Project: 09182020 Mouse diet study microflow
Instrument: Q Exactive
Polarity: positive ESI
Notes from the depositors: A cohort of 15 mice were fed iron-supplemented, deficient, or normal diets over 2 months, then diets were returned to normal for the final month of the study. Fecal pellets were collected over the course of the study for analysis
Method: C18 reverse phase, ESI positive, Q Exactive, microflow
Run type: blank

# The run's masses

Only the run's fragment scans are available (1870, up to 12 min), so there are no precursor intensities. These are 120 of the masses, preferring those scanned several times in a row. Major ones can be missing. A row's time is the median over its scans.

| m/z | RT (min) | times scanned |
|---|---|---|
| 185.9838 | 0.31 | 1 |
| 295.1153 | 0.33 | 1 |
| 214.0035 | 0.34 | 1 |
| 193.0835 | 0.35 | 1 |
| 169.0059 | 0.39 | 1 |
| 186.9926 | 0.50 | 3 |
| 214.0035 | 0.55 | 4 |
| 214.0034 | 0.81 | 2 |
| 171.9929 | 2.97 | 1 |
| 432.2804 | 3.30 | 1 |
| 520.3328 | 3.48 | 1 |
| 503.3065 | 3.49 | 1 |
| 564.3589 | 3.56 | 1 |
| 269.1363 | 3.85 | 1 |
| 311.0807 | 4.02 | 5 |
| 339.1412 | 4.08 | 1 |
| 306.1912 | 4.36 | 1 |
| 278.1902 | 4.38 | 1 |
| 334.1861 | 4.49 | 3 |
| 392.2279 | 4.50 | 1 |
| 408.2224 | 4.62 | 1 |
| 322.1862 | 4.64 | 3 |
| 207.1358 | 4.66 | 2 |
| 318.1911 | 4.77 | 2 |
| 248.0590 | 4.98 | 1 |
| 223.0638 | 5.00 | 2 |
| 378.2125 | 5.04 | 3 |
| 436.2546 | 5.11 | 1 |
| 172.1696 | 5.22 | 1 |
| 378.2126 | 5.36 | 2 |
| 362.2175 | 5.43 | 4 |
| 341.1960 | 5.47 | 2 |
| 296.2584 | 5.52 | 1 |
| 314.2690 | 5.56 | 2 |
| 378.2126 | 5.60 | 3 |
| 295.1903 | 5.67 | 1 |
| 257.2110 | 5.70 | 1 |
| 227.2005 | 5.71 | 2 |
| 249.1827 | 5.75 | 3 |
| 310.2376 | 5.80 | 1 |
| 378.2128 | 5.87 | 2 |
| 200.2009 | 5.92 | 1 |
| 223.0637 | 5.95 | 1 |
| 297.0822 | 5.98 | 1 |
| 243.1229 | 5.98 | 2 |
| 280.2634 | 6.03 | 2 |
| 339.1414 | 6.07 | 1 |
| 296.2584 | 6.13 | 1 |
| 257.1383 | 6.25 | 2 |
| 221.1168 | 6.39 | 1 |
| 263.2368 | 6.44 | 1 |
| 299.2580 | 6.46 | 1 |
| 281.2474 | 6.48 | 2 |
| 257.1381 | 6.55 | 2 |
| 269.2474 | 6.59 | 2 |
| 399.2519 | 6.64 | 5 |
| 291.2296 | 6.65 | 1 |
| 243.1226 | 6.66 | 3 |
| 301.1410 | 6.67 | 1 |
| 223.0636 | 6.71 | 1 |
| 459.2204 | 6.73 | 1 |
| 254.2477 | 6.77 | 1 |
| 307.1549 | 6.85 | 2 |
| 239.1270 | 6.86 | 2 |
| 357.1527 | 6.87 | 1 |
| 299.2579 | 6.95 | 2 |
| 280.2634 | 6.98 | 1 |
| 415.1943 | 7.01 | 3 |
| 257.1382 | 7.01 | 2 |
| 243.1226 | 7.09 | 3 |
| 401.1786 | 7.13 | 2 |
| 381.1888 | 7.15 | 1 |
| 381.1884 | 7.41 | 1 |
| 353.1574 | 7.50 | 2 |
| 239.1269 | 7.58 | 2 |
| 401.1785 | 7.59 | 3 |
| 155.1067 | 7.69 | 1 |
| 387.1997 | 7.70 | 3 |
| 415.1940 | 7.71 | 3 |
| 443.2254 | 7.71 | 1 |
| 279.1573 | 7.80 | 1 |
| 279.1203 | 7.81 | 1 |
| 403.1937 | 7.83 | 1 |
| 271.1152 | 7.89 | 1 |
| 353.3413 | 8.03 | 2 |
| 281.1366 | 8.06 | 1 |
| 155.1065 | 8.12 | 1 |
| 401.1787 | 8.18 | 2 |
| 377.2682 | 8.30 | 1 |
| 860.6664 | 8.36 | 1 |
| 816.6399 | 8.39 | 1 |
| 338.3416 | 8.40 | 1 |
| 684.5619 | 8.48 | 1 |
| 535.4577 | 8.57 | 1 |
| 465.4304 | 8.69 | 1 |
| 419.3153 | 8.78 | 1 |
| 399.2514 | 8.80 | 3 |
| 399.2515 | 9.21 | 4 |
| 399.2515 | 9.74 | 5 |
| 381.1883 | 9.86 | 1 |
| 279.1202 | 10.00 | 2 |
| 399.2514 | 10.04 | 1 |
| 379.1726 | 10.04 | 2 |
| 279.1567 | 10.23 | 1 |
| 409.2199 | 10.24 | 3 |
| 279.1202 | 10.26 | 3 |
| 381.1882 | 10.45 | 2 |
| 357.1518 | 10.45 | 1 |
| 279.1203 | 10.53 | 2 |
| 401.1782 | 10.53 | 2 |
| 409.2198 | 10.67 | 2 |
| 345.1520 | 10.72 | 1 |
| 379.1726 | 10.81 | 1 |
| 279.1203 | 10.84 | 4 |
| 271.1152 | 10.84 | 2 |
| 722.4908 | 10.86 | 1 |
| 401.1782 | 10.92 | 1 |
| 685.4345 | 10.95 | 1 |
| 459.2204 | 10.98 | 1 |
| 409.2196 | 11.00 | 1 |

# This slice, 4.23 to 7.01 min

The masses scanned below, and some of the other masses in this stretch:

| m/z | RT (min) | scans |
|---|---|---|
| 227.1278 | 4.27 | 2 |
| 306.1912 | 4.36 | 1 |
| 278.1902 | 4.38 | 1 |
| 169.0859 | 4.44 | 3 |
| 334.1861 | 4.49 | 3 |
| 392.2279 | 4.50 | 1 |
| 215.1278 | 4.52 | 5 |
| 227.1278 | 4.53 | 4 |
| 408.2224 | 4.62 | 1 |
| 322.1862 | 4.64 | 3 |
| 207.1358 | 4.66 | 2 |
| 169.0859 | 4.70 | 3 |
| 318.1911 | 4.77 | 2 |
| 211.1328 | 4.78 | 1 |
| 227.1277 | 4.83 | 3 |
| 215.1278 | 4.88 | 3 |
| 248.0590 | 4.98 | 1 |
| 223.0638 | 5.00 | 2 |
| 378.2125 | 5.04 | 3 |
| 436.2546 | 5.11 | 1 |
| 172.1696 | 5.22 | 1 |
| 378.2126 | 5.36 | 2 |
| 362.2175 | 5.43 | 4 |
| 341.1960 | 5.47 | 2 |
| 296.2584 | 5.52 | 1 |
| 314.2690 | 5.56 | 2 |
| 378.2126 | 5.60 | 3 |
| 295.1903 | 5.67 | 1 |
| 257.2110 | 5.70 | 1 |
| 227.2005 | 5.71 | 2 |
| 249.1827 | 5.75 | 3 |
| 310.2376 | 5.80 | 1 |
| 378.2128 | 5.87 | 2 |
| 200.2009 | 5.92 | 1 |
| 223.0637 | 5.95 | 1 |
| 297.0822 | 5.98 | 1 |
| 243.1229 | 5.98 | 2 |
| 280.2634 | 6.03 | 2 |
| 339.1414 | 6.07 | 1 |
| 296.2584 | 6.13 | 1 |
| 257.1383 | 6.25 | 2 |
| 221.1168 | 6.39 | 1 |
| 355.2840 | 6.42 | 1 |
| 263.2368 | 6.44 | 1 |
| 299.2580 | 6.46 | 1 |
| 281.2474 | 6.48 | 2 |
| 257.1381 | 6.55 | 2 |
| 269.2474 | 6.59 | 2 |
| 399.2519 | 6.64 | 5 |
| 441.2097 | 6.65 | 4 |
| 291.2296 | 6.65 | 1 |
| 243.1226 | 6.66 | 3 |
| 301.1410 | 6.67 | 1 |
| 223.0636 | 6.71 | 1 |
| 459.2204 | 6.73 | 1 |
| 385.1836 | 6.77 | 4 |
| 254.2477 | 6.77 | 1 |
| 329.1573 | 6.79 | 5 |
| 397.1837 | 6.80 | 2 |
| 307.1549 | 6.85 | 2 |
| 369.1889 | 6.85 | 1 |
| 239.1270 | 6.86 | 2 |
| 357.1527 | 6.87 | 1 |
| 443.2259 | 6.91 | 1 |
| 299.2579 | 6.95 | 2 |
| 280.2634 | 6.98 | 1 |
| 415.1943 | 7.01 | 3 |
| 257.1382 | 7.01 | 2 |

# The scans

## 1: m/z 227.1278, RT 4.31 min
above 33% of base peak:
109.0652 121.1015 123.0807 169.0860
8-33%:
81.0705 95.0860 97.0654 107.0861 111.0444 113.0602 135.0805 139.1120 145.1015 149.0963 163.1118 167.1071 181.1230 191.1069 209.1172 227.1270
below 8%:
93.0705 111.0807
Likely formula C12H18O4 ([M+H]+, ion C12H19O4+).
Peaks: 227.1270: precursor; 209.1172: C12H17O3+ (H2O lost); 191.1069: C12H15O2+ (2 H2O lost); 181.1230: C11H17O2+ (CH2O2 lost); 169.0860: C9H13O3+ (C3H6O lost); 167.1071: C10H15O2+ (C2H4O2 lost); 163.1118: C11H15O+ (CH2O2 + H2O lost); 149.0963: C10H13O+ (C2H6O3 lost); 145.1015: C11H13+; 139.1120: C9H15O+ (C3H4O3 lost); 135.0805: C9H11O+ (C3H8O3 lost); 113.0602: C6H9O2+; 111.0807: C7H11O+; 111.0444: C6H7O2+; 109.0652: C7H9O+; 107.0861: C8H11+; 97.0654: C6H9O+; 95.0860: C7H11+; 93.0705: C7H9+; 81.0705: C6H9+

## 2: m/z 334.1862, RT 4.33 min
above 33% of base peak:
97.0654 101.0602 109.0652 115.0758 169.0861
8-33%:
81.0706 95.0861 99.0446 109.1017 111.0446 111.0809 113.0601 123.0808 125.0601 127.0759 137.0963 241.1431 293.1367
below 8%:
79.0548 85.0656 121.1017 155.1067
Likely formula C15H24O7 ([M+NH4]+, ion C15H28NO7+).
Peaks: 241.1431: C13H21O4+ (C2H7NO3 lost); 169.0861: C9H13O3+; 155.1067: C9H15O2+; 127.0759: C7H11O2+; 125.0601: C7H9O2+; 115.0758: C6H11O2+; 113.0601: C6H9O2+; 111.0809: C7H11O+; 111.0446: C6H7O2+; 109.1017: C8H13+; 109.0652: C7H9O+; 101.0602: C5H9O2+; 99.0446: C5H7O2+; 97.0654: C6H9O+; 95.0861: C7H11+; 85.0656: C5H9O+; 81.0706: C6H9+; 79.0548: C6H7+

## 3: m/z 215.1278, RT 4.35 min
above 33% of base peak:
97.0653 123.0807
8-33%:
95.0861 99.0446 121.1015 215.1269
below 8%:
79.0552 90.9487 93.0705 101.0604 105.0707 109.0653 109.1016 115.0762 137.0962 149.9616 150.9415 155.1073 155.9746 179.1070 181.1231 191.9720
Likely formula C11H18O4 ([M+H]+, ion C11H19O4+).
Peaks: 215.1269: precursor; 109.1016: C8H13+; 109.0653: C7H9O+; 99.0446: C5H7O2+; 97.0653: C6H9O+; 95.0861: C7H11+

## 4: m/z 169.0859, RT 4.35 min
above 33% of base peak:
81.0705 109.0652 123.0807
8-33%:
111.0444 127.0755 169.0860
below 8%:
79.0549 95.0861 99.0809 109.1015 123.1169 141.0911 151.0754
The ion is C9H13O3+.
Peaks: 169.0860: precursor; 151.0754: C9H11O2+ (H2O lost); 127.0755: C7H11O2+ (C2H2O lost); 111.0444: C6H7O2+ (C3H6O lost); 109.0652: C7H9O+ (C2H4O2 lost); 81.0705: C6H9+ (C3H4O3 lost); 79.0549: C6H7+ (C3H6O3 lost)

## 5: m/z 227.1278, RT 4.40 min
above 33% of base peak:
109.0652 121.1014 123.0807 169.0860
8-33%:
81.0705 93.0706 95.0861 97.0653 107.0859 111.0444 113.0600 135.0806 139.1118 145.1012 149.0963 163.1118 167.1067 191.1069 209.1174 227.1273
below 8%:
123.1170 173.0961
Likely formula C12H18O4 ([M+H]+, ion C12H19O4+).
Peaks: 227.1273: precursor; 209.1174: C12H17O3+ (H2O lost); 191.1069: C12H15O2+ (2 H2O lost); 173.0961: C12H13O+ (3 H2O lost); 169.0860: C9H13O3+ (C3H6O lost); 167.1067: C10H15O2+ (C2H4O2 lost); 163.1118: C11H15O+ (CH2O2 + H2O lost); 149.0963: C10H13O+ (C2H6O3 lost); 145.1012: C11H13+; 139.1118: C9H15O+ (C3H4O3 lost); 135.0806: C9H11O+ (C3H8O3 lost); 113.0600: C6H9O2+; 111.0444: C6H7O2+; 109.0652: C7H9O+; 107.0859: C8H11+; 97.0653: C6H9O+; 95.0861: C7H11+; 93.0706: C7H9+; 81.0705: C6H9+

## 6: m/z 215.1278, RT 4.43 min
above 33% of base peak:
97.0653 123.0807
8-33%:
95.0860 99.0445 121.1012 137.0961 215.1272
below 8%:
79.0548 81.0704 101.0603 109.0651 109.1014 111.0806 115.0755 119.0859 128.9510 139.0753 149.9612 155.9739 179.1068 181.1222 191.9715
The ion is C11H19O4+.
Peaks: 215.1272: precursor; 109.1014: C8H13+; 109.0651: C7H9O+; 99.0445: C5H7O2+; 97.0653: C6H9O+; 95.0860: C7H11+

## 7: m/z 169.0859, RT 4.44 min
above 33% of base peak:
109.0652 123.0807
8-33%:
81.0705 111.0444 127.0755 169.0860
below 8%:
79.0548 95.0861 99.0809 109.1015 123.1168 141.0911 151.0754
The ion is C9H13O3+.
Peaks: 169.0860: precursor; 151.0754: C9H11O2+ (H2O lost); 127.0755: C7H11O2+ (C2H2O lost); 111.0444: C6H7O2+ (C3H6O lost); 109.0652: C7H9O+ (C2H4O2 lost); 99.0809: C6H11O+ (C3H2O2 lost); 81.0705: C6H9+ (C3H4O3 lost); 79.0548: C6H7+ (C3H6O3 lost)

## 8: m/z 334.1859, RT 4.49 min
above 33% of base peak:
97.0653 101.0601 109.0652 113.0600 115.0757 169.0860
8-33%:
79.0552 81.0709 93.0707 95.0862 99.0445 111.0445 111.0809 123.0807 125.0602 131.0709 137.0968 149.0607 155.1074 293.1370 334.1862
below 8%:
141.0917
Likely formula C15H24O7 ([M+NH4]+, ion C15H28NO7+).
Peaks: 334.1862: precursor; 169.0860: C9H13O3+; 155.1074: C9H15O2+; 149.0607: C9H9O2+; 141.0917: C8H13O2+; 131.0709: C6H11O3+; 125.0602: C7H9O2+; 115.0757: C6H11O2+; 113.0600: C6H9O2+; 111.0809: C7H11O+; 111.0445: C6H7O2+; 109.0652: C7H9O+; 101.0601: C5H9O2+; 99.0445: C5H7O2+; 97.0653: C6H9O+; 95.0862: C7H11+; 93.0707: C7H9+; 81.0709: C6H9+; 79.0552: C6H7+

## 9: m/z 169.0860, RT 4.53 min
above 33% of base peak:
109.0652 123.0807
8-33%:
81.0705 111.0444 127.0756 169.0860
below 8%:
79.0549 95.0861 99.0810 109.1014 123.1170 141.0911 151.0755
The ion is C9H13O3+.
Peaks: 169.0860: precursor; 151.0755: C9H11O2+ (H2O lost); 127.0756: C7H11O2+ (C2H2O lost); 111.0444: C6H7O2+ (C3H6O lost); 109.0652: C7H9O+ (C2H4O2 lost); 81.0705: C6H9+ (C3H4O3 lost); 79.0549: C6H7+ (C3H6O3 lost)

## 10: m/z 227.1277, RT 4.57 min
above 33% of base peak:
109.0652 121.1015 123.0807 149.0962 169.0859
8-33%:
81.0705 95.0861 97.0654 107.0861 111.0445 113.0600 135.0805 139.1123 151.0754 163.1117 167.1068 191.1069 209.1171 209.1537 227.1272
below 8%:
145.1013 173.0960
Likely formula C12H18O4 ([M+H]+, ion C12H19O4+).
Peaks: 227.1272: precursor; 209.1171: C12H17O3+ (H2O lost); 191.1069: C12H15O2+ (2 H2O lost); 173.0960: C12H13O+ (3 H2O lost); 169.0859: C9H13O3+ (C3H6O lost); 167.1068: C10H15O2+ (C2H4O2 lost); 163.1117: C11H15O+ (CH2O2 + H2O lost); 151.0754: C9H11O2+ (C3H8O2 lost); 149.0962: C10H13O+ (C2H6O3 lost); 145.1013: C11H13+; 139.1123: C9H15O+ (C3H4O3 lost); 135.0805: C9H11O+ (C3H8O3 lost); 113.0600: C6H9O2+; 111.0445: C6H7O2+; 109.0652: C7H9O+; 107.0861: C8H11+; 97.0654: C6H9O+; 95.0861: C7H11+; 81.0705: C6H9+

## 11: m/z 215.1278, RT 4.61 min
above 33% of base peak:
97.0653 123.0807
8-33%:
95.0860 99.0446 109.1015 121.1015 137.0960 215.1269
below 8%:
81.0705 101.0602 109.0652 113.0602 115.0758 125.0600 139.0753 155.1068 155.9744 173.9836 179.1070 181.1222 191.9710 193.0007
Likely formula C11H18O4 ([M+H]+, ion C11H19O4+).
Peaks: 215.1269: precursor; 109.1015: C8H13+; 109.0652: C7H9O+; 99.0446: C5H7O2+; 97.0653: C6H9O+; 95.0860: C7H11+

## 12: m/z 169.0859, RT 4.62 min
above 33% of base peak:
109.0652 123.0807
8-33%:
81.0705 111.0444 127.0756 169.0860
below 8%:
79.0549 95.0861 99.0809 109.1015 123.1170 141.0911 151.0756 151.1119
The ion is C9H13O3+.
Peaks: 169.0860: precursor; 151.0756: C9H11O2+ (H2O lost); 127.0756: C7H11O2+ (C2H2O lost); 111.0444: C6H7O2+ (C3H6O lost); 109.0652: C7H9O+ (C2H4O2 lost); 81.0705: C6H9+ (C3H4O3 lost); 79.0549: C6H7+ (C3H6O3 lost)

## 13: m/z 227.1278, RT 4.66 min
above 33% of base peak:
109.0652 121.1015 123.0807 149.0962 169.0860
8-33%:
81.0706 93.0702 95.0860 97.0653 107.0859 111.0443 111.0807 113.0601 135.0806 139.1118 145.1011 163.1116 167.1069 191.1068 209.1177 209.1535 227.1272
The ion is C12H19O4+.
Peaks: 227.1272: precursor; 209.1177: C12H17O3+ (H2O lost); 191.1068: C12H15O2+ (2 H2O lost); 169.0860: C9H13O3+ (C3H6O lost); 167.1069: C10H15O2+ (C2H4O2 lost); 163.1116: C11H15O+ (CH2O2 + H2O lost); 149.0962: C10H13O+ (C2H6O3 lost); 145.1011: C11H13+; 139.1118: C9H15O+ (C3H4O3 lost); 135.0806: C9H11O+ (C3H8O3 lost); 113.0601: C6H9O2+; 111.0807: C7H11O+; 111.0443: C6H7O2+; 109.0652: C7H9O+; 107.0859: C8H11+; 97.0653: C6H9O+; 95.0860: C7H11+; 93.0702: C7H9+; 81.0706: C6H9+

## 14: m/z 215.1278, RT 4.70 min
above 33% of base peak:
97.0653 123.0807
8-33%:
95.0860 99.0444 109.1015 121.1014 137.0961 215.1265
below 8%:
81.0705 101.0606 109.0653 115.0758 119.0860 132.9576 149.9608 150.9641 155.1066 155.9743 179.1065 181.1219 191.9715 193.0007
The ion is C11H19O4+.
Peaks: 215.1265: precursor; 115.0758: C6H11O2+; 109.1015: C8H13+; 109.0653: C7H9O+; 101.0606: C5H9O2+; 99.0444: C5H7O2+; 97.0653: C6H9O+; 95.0860: C7H11+

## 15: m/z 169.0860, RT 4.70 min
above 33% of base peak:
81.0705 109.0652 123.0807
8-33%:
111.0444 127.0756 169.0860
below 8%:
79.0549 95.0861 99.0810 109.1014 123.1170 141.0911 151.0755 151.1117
The ion is C9H13O3+.
Peaks: 169.0860: precursor; 151.0755: C9H11O2+ (H2O lost); 127.0756: C7H11O2+ (C2H2O lost); 111.0444: C6H7O2+ (C3H6O lost); 109.0652: C7H9O+ (C2H4O2 lost); 95.0861: C7H11+ (C2H2O3 lost); 81.0705: C6H9+ (C3H4O3 lost); 79.0549: C6H7+ (C3H6O3 lost)

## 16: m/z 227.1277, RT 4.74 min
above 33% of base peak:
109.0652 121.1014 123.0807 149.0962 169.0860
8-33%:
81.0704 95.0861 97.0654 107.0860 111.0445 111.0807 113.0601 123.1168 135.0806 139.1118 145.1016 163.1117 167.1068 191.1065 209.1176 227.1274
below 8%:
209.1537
The ion is C12H19O4+.
Peaks: 227.1274: precursor; 209.1176: C12H17O3+ (H2O lost); 191.1065: C12H15O2+ (2 H2O lost); 169.0860: C9H13O3+ (C3H6O lost); 167.1068: C10H15O2+ (C2H4O2 lost); 163.1117: C11H15O+ (CH2O2 + H2O lost); 149.0962: C10H13O+ (C2H6O3 lost); 145.1016: C11H13+; 139.1118: C9H15O+ (C3H4O3 lost); 135.0806: C9H11O+ (C3H8O3 lost); 113.0601: C6H9O2+; 111.0807: C7H11O+; 111.0445: C6H7O2+; 109.0652: C7H9O+; 107.0860: C8H11+; 97.0654: C6H9O+; 95.0861: C7H11+; 81.0704: C6H9+

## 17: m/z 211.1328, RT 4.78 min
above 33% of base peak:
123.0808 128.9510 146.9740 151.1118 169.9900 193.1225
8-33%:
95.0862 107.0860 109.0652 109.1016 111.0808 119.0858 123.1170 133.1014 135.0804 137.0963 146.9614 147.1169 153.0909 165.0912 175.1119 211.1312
The ion is C12H19O3+.
Peaks: 211.1312: precursor; 193.1225: C12H17O2+ (H2O lost); 175.1119: C12H15O+ (2 H2O lost); 165.0912: C10H13O2+ (C2H6O lost); 153.0909: C9H13O2+ (C3H6O lost); 151.1118: C10H15O+ (C2H4O2 lost); 147.1169: C11H15+ (CH2O2 + H2O lost); 135.0804: C9H11O+ (C3H8O2 lost); 133.1014: C10H13+ (C2H6O3 lost); 119.0858: C9H11+ (C3H8O3 lost); 111.0808: C7H11O+; 109.1016: C8H13+; 109.0652: C7H9O+; 107.0860: C8H11+; 95.0862: C7H11+

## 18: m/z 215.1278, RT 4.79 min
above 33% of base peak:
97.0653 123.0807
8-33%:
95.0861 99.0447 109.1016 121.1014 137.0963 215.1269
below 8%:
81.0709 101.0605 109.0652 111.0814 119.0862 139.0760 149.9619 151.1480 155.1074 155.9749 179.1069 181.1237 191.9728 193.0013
Likely formula C11H18O4 ([M+H]+, ion C11H19O4+).
Peaks: 215.1269: precursor; 155.1074: C9H15O2+ (C2H4O2 lost); 109.1016: C8H13+; 109.0652: C7H9O+; 101.0605: C5H9O2+; 99.0447: C5H7O2+; 97.0653: C6H9O+; 95.0861: C7H11+

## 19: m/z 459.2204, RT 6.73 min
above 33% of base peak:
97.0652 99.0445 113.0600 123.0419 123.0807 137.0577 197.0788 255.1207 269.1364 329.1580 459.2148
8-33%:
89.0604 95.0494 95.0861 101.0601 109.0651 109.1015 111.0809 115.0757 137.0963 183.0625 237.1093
By mass alone: 115.0757 C6H11O2+, 113.0600 C6H9O2+, 111.0809 C7H11O+, 109.1015 C8H13+, 109.0651 C7H9O+, 101.0601 C5H9O2+, 99.0445 C5H7O2+, 97.0652 C6H9O+, 95.0861 C7H11+, 95.0494 C6H7O+, 89.0604 C4H9O2+. Possible markers: 89.0604 (polyethylene glycol unit). No formula scored well. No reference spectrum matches.

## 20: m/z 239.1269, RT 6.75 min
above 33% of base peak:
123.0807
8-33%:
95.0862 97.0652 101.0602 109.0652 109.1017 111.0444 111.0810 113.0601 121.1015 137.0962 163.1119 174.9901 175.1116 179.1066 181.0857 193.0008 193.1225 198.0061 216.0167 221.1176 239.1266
Likely formula C13H18O4 ([M+H]+, ion C13H19O4+).
Peaks: 239.1266: precursor; 221.1176: C13H17O3+ (H2O lost); 193.1225: C12H17O2+ (CH2O2 lost); 181.0857: C10H13O3+ (C3H6O lost); 175.1116: C12H15O+ (CH2O2 + H2O lost); 163.1119: C11H15O+ (C2H4O3 lost); 113.0601: C6H9O2+; 111.0810: C7H11O+; 111.0444: C6H7O2+; 109.1017: C8H13+; 109.0652: C7H9O+; 101.0602: C5H9O2+; 97.0652: C6H9O+; 95.0862: C7H11+

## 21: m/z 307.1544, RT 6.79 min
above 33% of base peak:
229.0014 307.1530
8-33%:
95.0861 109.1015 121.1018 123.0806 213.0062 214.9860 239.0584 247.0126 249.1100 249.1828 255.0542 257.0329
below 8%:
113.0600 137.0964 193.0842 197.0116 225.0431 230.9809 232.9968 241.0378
Best ion formula, uncertain: C17H23O5+. Possibly formed in the source.

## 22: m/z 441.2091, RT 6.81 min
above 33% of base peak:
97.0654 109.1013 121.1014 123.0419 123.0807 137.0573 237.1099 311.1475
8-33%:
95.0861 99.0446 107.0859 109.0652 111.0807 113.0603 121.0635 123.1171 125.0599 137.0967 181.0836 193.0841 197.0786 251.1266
By mass alone: 125.0599 C7H9O2+, 113.0603 C6H9O2+, 111.0807 C7H11O+, 109.1013 C8H13+, 109.0652 C7H9O+, 107.0859 C8H11+, 99.0446 C5H7O2+, 97.0654 C6H9O+, 95.0861 C7H11+. Ranked ion formulas (unconfirmed): C20H34NaO9+ 0.33. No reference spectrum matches.

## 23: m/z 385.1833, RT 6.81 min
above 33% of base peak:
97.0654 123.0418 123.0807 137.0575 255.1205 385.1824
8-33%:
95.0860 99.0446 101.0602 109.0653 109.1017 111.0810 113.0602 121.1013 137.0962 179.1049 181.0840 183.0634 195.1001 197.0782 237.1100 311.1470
Best ion formula, uncertain: C17H30NaO8+. This ion alone may not settle the call.
Peaks: 385.1824: precursor; 311.1470: C14H24NaO6+ (C3H6O2 lost); 255.1205: C11H20NaO5+; 237.1100: C11H18NaO4+; 197.0782: C8H14NaO4+; 195.1001: C9H16NaO3+; 183.0634: C7H12NaO4+; 181.0840: C8H14NaO3+; 113.0602: C6H9O2+; 111.0810: C7H11O+; 109.1017: C8H13+; 109.0653: C7H9O+; 101.0602: C5H9O2+; 99.0446: C5H7O2+; 97.0654: C6H9O+; 95.0860: C7H11+

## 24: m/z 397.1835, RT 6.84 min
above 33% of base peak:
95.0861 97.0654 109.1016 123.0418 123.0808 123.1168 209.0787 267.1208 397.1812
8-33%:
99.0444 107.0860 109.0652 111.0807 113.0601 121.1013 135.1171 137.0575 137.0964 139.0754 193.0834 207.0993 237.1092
By mass alone: 135.1171 C10H15+, 113.0601 C6H9O2+, 111.0807 C7H11O+, 109.1016 C8H13+, 109.0652 C7H9O+, 107.0860 C8H11+, 99.0444 C5H7O2+, 97.0654 C6H9O+, 95.0861 C7H11+. Ranked ion formulas (unconfirmed): C18H30NaO8+ 0.16. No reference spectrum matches.

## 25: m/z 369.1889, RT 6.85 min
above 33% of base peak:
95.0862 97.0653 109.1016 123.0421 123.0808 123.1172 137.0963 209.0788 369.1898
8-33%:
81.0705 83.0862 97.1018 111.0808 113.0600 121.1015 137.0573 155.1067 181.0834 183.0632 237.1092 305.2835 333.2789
Likely formula C17H30O7 ([M+Na]+, ion C17H30NaO7+).
Peaks: 369.1898: precursor; 209.0788: C9H14NaO4+; 183.0632: C7H12NaO4+; 181.0834: C8H14NaO3+; 155.1067: C9H15O2+; 113.0600: C6H9O2+; 111.0808: C7H11O+; 109.1016: C8H13+; 97.1018: C7H13+; 97.0653: C6H9O+; 95.0862: C7H11+; 83.0862: C6H11+; 81.0705: C6H9+

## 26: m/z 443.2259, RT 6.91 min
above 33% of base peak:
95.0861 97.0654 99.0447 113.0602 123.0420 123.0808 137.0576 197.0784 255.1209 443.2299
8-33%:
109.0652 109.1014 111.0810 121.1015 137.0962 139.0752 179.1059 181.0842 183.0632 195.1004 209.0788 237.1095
By mass alone: 113.0602 C6H9O2+, 111.0810 C7H11O+, 109.1014 C8H13+, 109.0652 C7H9O+, 99.0447 C5H7O2+, 97.0654 C6H9O+, 95.0861 C7H11+. No formula scored well. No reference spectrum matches.

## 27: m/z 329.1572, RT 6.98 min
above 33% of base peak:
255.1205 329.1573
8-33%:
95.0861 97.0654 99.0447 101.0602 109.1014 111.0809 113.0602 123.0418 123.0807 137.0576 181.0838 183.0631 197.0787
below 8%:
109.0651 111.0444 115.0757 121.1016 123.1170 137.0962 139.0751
Best ion formula, uncertain: C14H26NaO7+. This ion alone may not settle the call.
Peaks: 329.1573: precursor; 255.1205: C11H20NaO5+ (C3H6O2 lost); 197.0787: C8H14NaO4+; 183.0631: C7H12NaO4+; 181.0838: C8H14NaO3+; 139.0751: C8H11O2+; 115.0757: C6H11O2+; 113.0602: C6H9O2+; 111.0809: C7H11O+; 111.0444: C6H7O2+; 109.1014: C8H13+; 109.0651: C7H9O+; 101.0602: C5H9O2+; 99.0447: C5H7O2+; 97.0654: C6H9O+; 95.0861: C7H11+

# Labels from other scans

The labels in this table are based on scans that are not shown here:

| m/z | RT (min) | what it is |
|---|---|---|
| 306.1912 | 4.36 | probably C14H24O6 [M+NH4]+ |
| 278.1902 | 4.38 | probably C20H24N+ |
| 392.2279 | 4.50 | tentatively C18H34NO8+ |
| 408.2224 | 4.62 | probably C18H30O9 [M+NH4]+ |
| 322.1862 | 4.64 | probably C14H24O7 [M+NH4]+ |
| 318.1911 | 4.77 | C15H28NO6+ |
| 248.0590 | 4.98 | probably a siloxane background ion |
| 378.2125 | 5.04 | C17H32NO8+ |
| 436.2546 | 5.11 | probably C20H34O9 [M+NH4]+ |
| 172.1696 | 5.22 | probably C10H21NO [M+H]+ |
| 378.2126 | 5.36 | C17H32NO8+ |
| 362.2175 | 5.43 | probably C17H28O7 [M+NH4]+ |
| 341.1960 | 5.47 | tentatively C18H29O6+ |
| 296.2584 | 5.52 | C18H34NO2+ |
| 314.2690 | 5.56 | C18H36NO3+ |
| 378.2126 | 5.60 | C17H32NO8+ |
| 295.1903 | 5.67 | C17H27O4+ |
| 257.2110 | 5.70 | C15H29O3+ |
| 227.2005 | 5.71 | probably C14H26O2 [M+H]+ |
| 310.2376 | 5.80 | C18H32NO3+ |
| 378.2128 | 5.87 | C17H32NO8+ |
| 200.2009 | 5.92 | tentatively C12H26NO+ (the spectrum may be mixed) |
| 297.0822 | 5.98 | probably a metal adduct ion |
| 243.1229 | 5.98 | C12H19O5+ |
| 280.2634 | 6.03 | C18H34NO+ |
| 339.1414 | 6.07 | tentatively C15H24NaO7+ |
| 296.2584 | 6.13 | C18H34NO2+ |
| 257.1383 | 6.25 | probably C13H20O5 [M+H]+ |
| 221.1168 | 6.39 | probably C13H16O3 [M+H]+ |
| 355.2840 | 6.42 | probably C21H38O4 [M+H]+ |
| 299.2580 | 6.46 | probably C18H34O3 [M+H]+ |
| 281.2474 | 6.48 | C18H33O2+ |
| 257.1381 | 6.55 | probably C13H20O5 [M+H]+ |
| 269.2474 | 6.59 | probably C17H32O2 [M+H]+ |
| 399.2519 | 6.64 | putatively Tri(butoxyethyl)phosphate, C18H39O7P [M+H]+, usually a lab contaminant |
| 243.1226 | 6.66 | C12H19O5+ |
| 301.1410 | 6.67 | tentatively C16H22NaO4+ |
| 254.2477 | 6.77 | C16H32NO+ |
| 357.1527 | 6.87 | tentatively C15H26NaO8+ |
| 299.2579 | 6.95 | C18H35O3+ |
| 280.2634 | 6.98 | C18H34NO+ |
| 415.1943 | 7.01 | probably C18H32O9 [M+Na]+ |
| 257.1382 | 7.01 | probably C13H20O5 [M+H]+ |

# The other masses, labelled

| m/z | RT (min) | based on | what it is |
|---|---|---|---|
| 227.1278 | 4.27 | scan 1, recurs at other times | probably C12H18O4 [M+H]+ (perhaps background, or a peak's tail) |
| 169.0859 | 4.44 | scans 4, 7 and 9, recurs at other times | C9H13O3+ (perhaps background, or a peak's tail) |
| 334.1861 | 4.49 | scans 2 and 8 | probably C15H24O7 [M+NH4]+ |
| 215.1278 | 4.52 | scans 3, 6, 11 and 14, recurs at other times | probably C11H18O4 [M+H]+ (perhaps background, or a peak's tail) |
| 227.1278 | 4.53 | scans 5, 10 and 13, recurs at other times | probably C12H18O4 [M+H]+ (perhaps background, or a peak's tail) |
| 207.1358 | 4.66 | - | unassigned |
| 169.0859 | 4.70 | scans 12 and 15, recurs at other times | C9H13O3+ (perhaps background, or a peak's tail) |
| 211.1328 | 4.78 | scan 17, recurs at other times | C12H19O3+ (perhaps background, or a peak's tail) |
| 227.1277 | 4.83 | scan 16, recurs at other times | C12H19O4+ (perhaps background, or a peak's tail) |
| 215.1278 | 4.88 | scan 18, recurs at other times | probably C11H18O4 [M+H]+ (perhaps background, or a peak's tail) |
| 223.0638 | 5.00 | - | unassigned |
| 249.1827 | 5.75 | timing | probably [M+Na]+ of the molecule that gives 227.2005 (C14H26O2) |
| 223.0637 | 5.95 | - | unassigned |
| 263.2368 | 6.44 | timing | probably [M+H-2H2O]+ of the molecule that gives 299.2580 (C18H34O3) |
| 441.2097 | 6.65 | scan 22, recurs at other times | unassigned (perhaps background, or a peak's tail) |
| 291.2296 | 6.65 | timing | probably [M+Na]+ of the molecule that gives 269.2474 (C17H32O2) |
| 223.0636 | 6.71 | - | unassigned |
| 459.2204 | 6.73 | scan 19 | unassigned |
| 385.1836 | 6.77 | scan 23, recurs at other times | tentatively C17H30NaO8+ (perhaps background, or a peak's tail) |
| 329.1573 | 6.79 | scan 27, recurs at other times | tentatively C14H26NaO7+ (perhaps background, or a peak's tail) |
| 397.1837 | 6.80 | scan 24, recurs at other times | unassigned (perhaps background, or a peak's tail) |
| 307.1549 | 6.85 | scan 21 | tentatively C17H23O5+ |
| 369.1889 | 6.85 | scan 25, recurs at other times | probably C17H30O7 [M+Na]+ (perhaps background, or a peak's tail) |
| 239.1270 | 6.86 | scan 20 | probably C13H18O4 [M+H]+ |
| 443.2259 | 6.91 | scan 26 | unassigned |

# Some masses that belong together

- At 5.71 min, 2 masses probably come from one molecule, C14H26O2: 227.2005 [M+H]+ and 249.1827 [M+Na]+.
- At 6.46 min, 2 masses probably come from one molecule, C18H34O3: 299.2580 [M+H]+ and 263.2368 [M+H-2H2O]+.
- At 6.59 min, 2 masses probably come from one molecule, C17H32O2: 269.2474 [M+H]+ and 291.2296 [M+Na]+.